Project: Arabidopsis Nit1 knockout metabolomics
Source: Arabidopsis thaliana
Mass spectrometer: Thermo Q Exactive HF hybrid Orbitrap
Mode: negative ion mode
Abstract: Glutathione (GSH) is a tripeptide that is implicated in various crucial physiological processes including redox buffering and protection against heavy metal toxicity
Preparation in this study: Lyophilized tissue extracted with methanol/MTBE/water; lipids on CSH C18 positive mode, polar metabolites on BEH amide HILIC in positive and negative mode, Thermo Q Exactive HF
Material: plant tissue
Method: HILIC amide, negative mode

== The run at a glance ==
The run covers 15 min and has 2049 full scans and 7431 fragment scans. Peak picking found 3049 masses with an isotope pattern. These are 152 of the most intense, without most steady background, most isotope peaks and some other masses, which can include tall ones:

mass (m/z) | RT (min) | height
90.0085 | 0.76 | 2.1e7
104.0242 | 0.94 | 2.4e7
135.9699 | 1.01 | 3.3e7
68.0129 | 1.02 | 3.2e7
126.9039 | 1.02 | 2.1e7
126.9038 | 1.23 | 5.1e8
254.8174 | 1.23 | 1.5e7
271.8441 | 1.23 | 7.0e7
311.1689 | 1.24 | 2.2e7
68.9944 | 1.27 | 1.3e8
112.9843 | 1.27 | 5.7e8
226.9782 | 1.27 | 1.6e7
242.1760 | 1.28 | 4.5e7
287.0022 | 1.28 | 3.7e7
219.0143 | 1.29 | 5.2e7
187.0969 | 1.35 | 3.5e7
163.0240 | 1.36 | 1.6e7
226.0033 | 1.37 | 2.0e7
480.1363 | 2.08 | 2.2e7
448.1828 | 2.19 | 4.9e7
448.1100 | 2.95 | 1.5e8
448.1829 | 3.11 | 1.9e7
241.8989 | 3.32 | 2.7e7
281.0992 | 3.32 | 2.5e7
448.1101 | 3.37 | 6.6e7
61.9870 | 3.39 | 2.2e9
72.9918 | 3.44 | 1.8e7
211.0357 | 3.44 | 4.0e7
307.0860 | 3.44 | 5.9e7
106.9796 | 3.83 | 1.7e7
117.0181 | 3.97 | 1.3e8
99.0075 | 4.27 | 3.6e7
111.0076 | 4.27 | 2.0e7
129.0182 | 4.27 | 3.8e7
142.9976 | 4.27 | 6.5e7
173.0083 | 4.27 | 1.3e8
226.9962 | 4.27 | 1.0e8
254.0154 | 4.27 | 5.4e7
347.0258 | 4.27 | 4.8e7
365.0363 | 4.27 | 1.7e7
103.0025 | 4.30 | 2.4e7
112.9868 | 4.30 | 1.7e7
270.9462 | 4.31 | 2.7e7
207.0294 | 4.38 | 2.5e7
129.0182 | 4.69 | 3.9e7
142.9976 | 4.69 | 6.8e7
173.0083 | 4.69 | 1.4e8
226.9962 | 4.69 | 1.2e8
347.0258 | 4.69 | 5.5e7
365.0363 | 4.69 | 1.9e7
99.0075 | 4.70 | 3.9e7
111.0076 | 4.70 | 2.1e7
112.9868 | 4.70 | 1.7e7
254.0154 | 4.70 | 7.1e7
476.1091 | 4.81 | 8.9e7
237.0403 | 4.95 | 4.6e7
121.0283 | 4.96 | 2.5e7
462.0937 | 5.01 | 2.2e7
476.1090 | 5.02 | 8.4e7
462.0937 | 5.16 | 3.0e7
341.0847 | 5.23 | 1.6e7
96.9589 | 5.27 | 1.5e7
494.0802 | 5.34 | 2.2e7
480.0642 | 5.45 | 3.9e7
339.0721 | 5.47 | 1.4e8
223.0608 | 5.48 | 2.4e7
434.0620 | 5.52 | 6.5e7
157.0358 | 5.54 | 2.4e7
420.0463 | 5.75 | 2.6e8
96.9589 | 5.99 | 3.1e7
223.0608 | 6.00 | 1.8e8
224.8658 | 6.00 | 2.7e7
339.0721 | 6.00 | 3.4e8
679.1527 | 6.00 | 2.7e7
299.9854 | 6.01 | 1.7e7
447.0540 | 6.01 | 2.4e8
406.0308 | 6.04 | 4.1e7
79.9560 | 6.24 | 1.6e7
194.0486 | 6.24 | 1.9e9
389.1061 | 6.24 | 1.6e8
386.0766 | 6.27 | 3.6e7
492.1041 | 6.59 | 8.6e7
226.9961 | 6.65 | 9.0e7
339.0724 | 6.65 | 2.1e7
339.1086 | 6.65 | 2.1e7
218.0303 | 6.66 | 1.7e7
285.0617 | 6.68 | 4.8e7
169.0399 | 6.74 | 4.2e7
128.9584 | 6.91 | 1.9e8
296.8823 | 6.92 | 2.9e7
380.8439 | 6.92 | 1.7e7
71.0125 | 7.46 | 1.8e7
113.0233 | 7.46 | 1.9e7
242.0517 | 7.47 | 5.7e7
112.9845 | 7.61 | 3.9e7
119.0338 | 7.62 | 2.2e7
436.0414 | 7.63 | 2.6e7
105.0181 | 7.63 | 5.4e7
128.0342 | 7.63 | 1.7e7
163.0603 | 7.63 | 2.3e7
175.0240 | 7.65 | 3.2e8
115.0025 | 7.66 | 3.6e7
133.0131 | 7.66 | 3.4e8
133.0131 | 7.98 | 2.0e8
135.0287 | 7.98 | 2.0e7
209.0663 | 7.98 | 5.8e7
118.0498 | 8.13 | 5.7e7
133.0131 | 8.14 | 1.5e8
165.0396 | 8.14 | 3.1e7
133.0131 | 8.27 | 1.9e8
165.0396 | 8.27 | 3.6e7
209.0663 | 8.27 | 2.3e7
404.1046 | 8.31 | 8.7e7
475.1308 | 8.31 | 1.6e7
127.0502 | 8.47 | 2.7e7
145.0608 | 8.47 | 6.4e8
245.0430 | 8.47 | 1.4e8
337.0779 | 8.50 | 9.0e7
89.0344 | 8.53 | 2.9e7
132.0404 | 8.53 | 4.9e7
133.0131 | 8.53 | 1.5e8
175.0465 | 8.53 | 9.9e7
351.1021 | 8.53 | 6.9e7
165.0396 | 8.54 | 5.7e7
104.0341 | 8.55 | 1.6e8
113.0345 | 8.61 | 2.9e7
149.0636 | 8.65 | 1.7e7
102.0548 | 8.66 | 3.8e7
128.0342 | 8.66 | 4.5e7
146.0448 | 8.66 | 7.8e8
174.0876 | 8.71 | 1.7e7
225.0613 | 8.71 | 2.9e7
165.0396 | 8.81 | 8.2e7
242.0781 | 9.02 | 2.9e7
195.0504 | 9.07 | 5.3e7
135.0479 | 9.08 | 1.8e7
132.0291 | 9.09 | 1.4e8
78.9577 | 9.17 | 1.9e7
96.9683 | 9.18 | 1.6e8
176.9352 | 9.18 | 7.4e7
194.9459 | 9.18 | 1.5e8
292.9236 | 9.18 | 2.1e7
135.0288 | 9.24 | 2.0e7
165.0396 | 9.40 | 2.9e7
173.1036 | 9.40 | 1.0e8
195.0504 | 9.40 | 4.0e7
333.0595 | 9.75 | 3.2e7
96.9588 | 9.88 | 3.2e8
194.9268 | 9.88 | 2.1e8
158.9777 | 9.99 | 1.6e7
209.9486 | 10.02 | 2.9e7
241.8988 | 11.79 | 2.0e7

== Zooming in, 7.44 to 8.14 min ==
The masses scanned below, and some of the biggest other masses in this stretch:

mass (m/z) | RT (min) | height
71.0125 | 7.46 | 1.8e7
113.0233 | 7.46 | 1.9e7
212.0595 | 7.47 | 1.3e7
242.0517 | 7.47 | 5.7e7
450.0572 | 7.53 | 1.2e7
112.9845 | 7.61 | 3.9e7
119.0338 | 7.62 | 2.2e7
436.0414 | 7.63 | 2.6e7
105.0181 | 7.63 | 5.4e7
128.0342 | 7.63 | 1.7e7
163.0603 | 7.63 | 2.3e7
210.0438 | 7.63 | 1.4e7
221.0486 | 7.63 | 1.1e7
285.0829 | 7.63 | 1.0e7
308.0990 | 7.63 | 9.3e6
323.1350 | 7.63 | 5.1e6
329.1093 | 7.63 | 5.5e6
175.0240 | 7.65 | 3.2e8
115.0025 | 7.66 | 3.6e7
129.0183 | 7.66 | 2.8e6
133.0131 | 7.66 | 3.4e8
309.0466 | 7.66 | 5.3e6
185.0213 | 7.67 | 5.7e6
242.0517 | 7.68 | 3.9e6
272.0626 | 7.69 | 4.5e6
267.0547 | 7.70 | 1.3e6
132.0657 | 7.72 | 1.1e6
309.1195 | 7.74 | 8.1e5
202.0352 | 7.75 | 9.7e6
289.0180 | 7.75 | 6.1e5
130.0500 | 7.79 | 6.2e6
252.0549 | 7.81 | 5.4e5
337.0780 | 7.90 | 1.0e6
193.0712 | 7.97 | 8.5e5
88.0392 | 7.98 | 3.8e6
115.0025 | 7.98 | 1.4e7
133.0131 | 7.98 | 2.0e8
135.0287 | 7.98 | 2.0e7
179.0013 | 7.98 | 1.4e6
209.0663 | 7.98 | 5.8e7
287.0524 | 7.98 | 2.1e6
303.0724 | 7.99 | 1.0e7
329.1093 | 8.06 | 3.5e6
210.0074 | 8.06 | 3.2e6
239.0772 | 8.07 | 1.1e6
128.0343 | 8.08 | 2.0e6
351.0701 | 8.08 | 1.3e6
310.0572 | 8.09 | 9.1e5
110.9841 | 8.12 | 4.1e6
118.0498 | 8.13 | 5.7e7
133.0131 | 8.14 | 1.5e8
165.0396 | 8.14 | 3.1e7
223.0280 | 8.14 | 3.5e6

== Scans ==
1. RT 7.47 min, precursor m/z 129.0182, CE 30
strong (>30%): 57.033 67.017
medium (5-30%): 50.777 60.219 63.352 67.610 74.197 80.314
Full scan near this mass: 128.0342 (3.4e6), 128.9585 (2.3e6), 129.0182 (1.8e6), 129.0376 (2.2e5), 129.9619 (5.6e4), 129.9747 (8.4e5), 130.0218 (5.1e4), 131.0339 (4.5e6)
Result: Ion formula probably C5H5O4-. May be an in-source fragment. The spectrum may be mixed.
Peaks: 57.033 C3H5O- (loss of C2O3) | 67.017 C4H3O- (loss of CH2O3)

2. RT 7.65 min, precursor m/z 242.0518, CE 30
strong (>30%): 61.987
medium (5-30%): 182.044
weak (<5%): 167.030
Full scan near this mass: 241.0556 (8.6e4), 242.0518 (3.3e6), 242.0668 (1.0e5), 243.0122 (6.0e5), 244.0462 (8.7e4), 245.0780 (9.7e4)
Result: Ion formula probably C6H12NO9-.

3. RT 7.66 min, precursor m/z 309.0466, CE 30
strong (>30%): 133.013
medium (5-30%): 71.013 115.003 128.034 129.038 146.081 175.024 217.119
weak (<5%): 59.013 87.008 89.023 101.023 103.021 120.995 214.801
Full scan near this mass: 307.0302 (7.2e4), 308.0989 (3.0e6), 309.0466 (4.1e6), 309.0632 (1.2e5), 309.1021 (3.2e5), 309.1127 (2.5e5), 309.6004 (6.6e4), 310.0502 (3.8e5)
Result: Ion formula probably C10H13O11-.
Peaks: 71.013 C3H3O2- | 115.003 C4H3O4- | 133.013 C4H5O5- | 175.024 C6H7O6-

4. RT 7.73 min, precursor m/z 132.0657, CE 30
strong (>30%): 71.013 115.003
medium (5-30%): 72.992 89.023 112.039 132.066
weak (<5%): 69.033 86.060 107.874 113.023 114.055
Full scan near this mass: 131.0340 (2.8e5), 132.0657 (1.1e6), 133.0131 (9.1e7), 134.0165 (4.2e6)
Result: Ion formula probably C5H10NO3-.

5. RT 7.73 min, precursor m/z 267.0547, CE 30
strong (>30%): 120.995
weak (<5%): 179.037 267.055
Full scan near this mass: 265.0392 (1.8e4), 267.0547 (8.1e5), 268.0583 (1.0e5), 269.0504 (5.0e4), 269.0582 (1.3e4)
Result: Ion formula probably C9H15O7S-. A better scan would help confirm this.
Peaks: 120.995 C3H5O3S- | 267.055 precursor

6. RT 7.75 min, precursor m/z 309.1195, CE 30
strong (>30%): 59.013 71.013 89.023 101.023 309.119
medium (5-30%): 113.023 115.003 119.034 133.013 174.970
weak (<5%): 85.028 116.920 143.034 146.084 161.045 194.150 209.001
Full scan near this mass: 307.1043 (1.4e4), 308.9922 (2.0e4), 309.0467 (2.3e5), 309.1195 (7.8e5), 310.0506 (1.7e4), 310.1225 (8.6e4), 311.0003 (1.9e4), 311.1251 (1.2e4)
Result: Candidate ion formulas, none certain: C12H21O9-, score 0.85; C13H17N4O5-, score 0.09. The first would be C12H22O9 as [M-H]-. Assuming C12H21O9-: fragments: 133.013 C4H5O5-, 119.034 C4H7O4-, 115.003 C4H3O4-, 113.023 C5H5O3-, 101.023 C4H5O3-, 89.023 C3H5O3-, 71.013 C3H3O2-, 59.013 C2H3O2-.

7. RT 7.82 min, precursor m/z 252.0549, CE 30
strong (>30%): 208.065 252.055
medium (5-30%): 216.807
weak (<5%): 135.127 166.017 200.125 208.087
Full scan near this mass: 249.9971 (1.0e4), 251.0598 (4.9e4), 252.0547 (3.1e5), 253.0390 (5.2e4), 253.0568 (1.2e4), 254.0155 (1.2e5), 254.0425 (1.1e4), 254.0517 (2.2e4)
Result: Reads as calcium adduct ion (CaC10H14NO4-).

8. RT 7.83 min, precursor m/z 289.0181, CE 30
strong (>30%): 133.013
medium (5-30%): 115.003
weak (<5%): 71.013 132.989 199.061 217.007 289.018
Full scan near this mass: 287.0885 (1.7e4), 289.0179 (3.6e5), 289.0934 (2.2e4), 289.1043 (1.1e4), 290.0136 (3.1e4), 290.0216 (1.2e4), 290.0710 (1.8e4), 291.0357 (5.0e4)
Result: Ion formula probably C10H9O10-.
Peaks: 115.003 C4H3O4- | 133.013 C4H5O5- | 289.018 precursor
Candidates for C10H10O10 [M-H]-, with the chance of each: O=CCC1(O)CC(=O)OC(C(=O)O)CC(=O)OOC1=O, p=0.10 | 1,4,7,10,13-pentaoxacyclopentadecane-2,5,8,11,14-pentone, O=C1COC(=O)COC(=O)COC(=O)COC(=O)CO1, p=0.04 | none of these, p=0.86

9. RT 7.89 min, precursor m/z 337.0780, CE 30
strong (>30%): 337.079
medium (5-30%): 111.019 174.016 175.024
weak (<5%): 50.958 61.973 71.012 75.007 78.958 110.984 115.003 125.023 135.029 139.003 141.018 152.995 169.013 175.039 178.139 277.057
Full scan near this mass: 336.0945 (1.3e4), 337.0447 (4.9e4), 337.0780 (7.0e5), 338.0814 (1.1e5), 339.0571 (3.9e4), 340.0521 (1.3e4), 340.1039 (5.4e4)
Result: Candidate ion formulas, none certain: C11H18N2O8P-, score 0.22. Precursor loses C6H10O5 to 175.024. Fragments with one fitting formula: 115.003 C4H3O4-, 75.007 C2H3O3-.

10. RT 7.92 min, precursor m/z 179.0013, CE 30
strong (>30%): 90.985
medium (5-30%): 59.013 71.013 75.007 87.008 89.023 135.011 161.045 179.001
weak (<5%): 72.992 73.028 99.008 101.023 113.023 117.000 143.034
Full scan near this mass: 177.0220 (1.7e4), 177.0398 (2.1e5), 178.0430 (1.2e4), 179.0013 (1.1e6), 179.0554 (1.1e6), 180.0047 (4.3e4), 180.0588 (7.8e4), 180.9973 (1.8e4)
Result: Candidate ion formulas, none certain: C5H7O5S-, score 0.93. The first would be C5H8O5S as [M-H]-. Assuming C5H7O5S-: peaks explained: 135.011 C4H7O3S-, 90.985 C2H3O2S-, 89.023 C3H5O3-, 87.008 C3H3O3-, 75.007 C2H3O3-, 71.013 C3H3O2-, 59.013 C2H3O2-. The spectrum may be mixed.

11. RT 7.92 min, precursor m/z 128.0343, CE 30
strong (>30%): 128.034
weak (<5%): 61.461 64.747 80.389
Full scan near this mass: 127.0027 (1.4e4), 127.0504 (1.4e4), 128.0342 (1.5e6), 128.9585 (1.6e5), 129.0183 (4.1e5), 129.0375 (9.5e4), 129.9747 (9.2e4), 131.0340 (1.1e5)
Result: Ion formula probably C5H6NO3-. A better scan would help confirm this.

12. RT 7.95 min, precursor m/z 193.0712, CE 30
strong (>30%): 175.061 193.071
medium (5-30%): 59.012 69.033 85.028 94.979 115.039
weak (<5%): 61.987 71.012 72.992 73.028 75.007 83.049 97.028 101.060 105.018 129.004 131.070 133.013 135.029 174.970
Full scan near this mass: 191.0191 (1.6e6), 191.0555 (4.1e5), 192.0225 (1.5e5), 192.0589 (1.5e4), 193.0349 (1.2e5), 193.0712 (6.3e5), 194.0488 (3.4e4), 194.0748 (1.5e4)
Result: Ion formula probably C7H13O6-.
Peaks: 59.012 C2H3O2- | 69.033 C4H5O- | 72.992 C2HO3- | 73.028 C3H5O2- | 75.007 C2H3O3- | 85.028 C4H5O2- | 105.018 C3H5O4- (loss of C4H8O2) | 115.039 C5H7O3- (loss of C2H6O3) | 135.029 C4H7O5- (loss of C3H6O) | 175.061 C7H11O5- (loss of H2O) | 193.071 precursor
Candidates for C7H14O6 [M-H]-, with the chance of each: 2,4,6,7-tetrahydroxyheptanoic acid, O=C(O)C(O)CC(O)CC(O)CO, p=0.28 | 3,5,6,7-tetrahydroxyheptanoic acid, O=C(O)CC(O)CC(O)C(O)CO, p=0.09 | 4,5,6,7-tetrahydroxyheptanoic acid, O=C(O)CCC(O)C(O)C(O)CO, p=0.08 | 2,5,6,7-tetrahydroxyheptanoic acid, O=C(O)C(O)CCC(O)C(O)CO, p=0.06 | 2,3,4,6-tetrahydroxy-5-methylhexanoic acid, CC(CO)C(O)C(O)C(O)C(=O)O, p=0.03 | none of these, p=0.46

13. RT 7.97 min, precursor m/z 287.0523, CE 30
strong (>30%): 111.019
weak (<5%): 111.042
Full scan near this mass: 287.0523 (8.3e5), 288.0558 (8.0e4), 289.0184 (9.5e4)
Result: Ion formula probably C10H11N2O8-.
Peaks: 111.019 C4H3N2O2-

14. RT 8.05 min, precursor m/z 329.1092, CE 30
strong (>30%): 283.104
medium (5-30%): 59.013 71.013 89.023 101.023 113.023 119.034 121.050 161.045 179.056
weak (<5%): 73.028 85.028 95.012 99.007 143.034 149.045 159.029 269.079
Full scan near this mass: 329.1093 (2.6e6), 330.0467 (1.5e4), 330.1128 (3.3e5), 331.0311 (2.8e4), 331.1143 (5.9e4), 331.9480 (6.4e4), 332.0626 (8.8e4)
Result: Composition C11H21O11-; not identified further.
Peaks: 59.013 C2H3O2- | 71.013 C3H3O2- | 73.028 C3H5O2- | 89.023 C3H5O3- | 101.023 C4H5O3- | 113.023 C5H5O3- | 119.034 C4H7O4- | 121.050 C4H9O4- | 143.034 C6H7O4- | 161.045 C6H9O5- | 179.056 C6H11O6-

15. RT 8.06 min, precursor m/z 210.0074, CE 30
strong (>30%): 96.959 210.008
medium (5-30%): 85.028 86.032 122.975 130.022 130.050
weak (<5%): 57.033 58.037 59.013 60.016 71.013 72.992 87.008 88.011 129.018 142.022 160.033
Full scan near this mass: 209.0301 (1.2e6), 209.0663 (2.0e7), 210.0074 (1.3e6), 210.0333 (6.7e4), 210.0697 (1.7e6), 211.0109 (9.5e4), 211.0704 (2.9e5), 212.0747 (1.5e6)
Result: Likely formula C5H9NO6S ([M-H]-, ion C5H8NO6S-). The spectrum may be mixed.
Peaks: 85.028 C4H5O2- | 96.959 HO4S- | 122.975 C2H3O4S- (loss of C3H5NO2) | 130.050 C5H8NO3- (loss of SO3) | 210.008 precursor

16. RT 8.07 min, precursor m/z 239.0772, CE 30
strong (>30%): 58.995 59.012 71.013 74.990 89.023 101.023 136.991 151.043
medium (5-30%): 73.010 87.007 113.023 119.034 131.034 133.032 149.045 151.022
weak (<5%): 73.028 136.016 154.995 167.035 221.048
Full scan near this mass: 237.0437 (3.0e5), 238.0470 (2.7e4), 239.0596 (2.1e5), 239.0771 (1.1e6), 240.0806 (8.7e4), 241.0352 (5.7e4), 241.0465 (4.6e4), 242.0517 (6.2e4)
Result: Likely formula C8H16O8 ([M-H]-, ion C8H15O8-).
Peaks: 59.012 C2H3O2- | 71.013 C3H3O2- | 73.028 C3H5O2- | 87.007 C3H3O3- | 89.023 C3H5O3- | 101.023 C4H5O3- | 113.023 C5H5O3- | 119.034 C4H7O4- | 131.034 C5H7O4- | 149.045 C5H9O5- (loss of C3H6O3) | 151.022 C4H7O6- (loss of C4H8O2)
Candidates for C8H16O8 [M-H]-, with the chance of each: glycero-galacto-Octulose, OCC(O)C1OC(O)(CO)C(O)C(O)C1O, p=0.06 | OCC(O)C(O)C1OC(O)(CO)C(O)C1O, p=0.05 | none of these, p=0.89

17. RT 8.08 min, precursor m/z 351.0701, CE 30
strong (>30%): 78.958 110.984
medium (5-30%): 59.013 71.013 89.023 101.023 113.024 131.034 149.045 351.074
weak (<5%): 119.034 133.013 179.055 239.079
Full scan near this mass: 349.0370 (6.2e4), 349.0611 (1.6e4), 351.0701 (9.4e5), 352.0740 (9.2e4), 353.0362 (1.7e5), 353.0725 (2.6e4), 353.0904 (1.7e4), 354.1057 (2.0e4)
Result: Candidate ion formulas, none certain: C9H20O12P-, score 0.65; C10H16N4O8P-, score 0.35. The first would be C9H21O12P as [M-H]-. Assuming C9H20O12P-: peaks explained: 149.045 C5H9O5-, 131.034 C5H7O4-, 119.034 C4H7O4-, 113.024 C5H5O3-, 110.984 CH4O4P-, 101.023 C4H5O3-, 89.023 C3H5O3-, 78.958 O3P-, 71.013 C3H3O2-, 59.013 C2H3O2-.

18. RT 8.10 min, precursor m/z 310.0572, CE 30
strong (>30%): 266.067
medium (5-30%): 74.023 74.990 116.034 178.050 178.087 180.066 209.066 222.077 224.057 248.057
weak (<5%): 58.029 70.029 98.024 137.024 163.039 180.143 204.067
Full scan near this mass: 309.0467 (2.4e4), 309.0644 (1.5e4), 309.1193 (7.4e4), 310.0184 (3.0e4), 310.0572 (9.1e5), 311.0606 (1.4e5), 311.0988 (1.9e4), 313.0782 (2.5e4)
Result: Likely formula C13H13NO8 ([M-H]-, ion C13H12NO8-).

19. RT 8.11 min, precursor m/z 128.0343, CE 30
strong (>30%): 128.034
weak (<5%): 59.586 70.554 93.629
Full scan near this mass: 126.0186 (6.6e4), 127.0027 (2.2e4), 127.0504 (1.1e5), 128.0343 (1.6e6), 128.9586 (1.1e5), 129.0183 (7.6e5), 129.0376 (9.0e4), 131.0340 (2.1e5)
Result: Ion formula probably C5H6NO3-. A better scan would help confirm this.

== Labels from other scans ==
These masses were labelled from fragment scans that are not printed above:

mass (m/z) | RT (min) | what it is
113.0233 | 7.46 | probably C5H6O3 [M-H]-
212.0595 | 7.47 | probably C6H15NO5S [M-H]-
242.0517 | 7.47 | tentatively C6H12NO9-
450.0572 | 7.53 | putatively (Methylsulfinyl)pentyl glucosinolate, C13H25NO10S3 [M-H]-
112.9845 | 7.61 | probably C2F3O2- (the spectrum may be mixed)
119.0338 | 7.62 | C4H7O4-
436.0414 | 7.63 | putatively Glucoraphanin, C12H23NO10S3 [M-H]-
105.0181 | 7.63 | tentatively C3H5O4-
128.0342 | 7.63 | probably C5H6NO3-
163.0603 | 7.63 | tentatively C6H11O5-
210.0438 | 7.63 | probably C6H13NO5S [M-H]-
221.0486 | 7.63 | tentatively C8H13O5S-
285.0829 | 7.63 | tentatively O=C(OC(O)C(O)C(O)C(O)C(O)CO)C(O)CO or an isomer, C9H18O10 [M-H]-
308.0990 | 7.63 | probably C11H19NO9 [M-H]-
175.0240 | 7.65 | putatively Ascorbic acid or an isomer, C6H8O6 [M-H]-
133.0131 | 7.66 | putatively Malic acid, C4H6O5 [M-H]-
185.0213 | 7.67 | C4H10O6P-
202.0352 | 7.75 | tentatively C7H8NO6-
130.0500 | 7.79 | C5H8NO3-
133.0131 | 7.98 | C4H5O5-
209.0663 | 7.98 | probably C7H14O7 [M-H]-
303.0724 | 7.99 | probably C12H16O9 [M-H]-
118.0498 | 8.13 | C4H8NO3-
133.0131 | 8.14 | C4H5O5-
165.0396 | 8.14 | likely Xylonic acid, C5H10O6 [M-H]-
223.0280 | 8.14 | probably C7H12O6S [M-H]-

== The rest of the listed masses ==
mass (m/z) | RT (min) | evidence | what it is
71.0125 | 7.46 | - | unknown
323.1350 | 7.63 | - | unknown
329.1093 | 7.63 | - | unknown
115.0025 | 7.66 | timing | probably [M-H-H2O]- of the molecule that gives 133.0131 (putatively Malic acid)
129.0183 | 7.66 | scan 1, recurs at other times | tentatively C5H5O4- (the spectrum may be mixed) (perhaps background, or a peak's tail)
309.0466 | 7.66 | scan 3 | tentatively C10H13O11-
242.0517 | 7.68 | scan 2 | tentatively C6H12NO9-
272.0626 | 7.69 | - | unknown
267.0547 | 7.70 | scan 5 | tentatively C9H15O7S-
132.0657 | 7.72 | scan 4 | tentatively C5H10NO3-
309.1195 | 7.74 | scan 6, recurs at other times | unknown (perhaps background, or a peak's tail)
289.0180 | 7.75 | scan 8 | tentatively C10H9O10-
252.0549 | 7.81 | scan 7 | probably a calcium adduct ion
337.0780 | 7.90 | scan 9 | unknown
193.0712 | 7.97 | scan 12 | tentatively C7H13O6-
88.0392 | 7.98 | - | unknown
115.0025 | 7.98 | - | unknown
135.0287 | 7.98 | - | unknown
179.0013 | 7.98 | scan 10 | unknown
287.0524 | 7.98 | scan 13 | tentatively C10H11N2O8-
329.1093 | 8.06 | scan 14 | C11H21O11-
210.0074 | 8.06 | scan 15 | probably C5H9NO6S [M-H]- (the spectrum may be mixed)
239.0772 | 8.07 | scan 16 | probably C8H16O8 [M-H]-
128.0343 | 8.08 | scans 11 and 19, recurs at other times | tentatively C5H6NO3- (perhaps background, or a peak's tail)
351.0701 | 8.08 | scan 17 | unknown
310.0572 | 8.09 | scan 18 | probably C13H13NO8 [M-H]-
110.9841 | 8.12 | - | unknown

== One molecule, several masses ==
- At 7.66 min, 2 masses probably come from one molecule, putatively Malic acid (C4H6O5): 133.0131 [M-H]- and 115.0025 [M-H-H2O]-.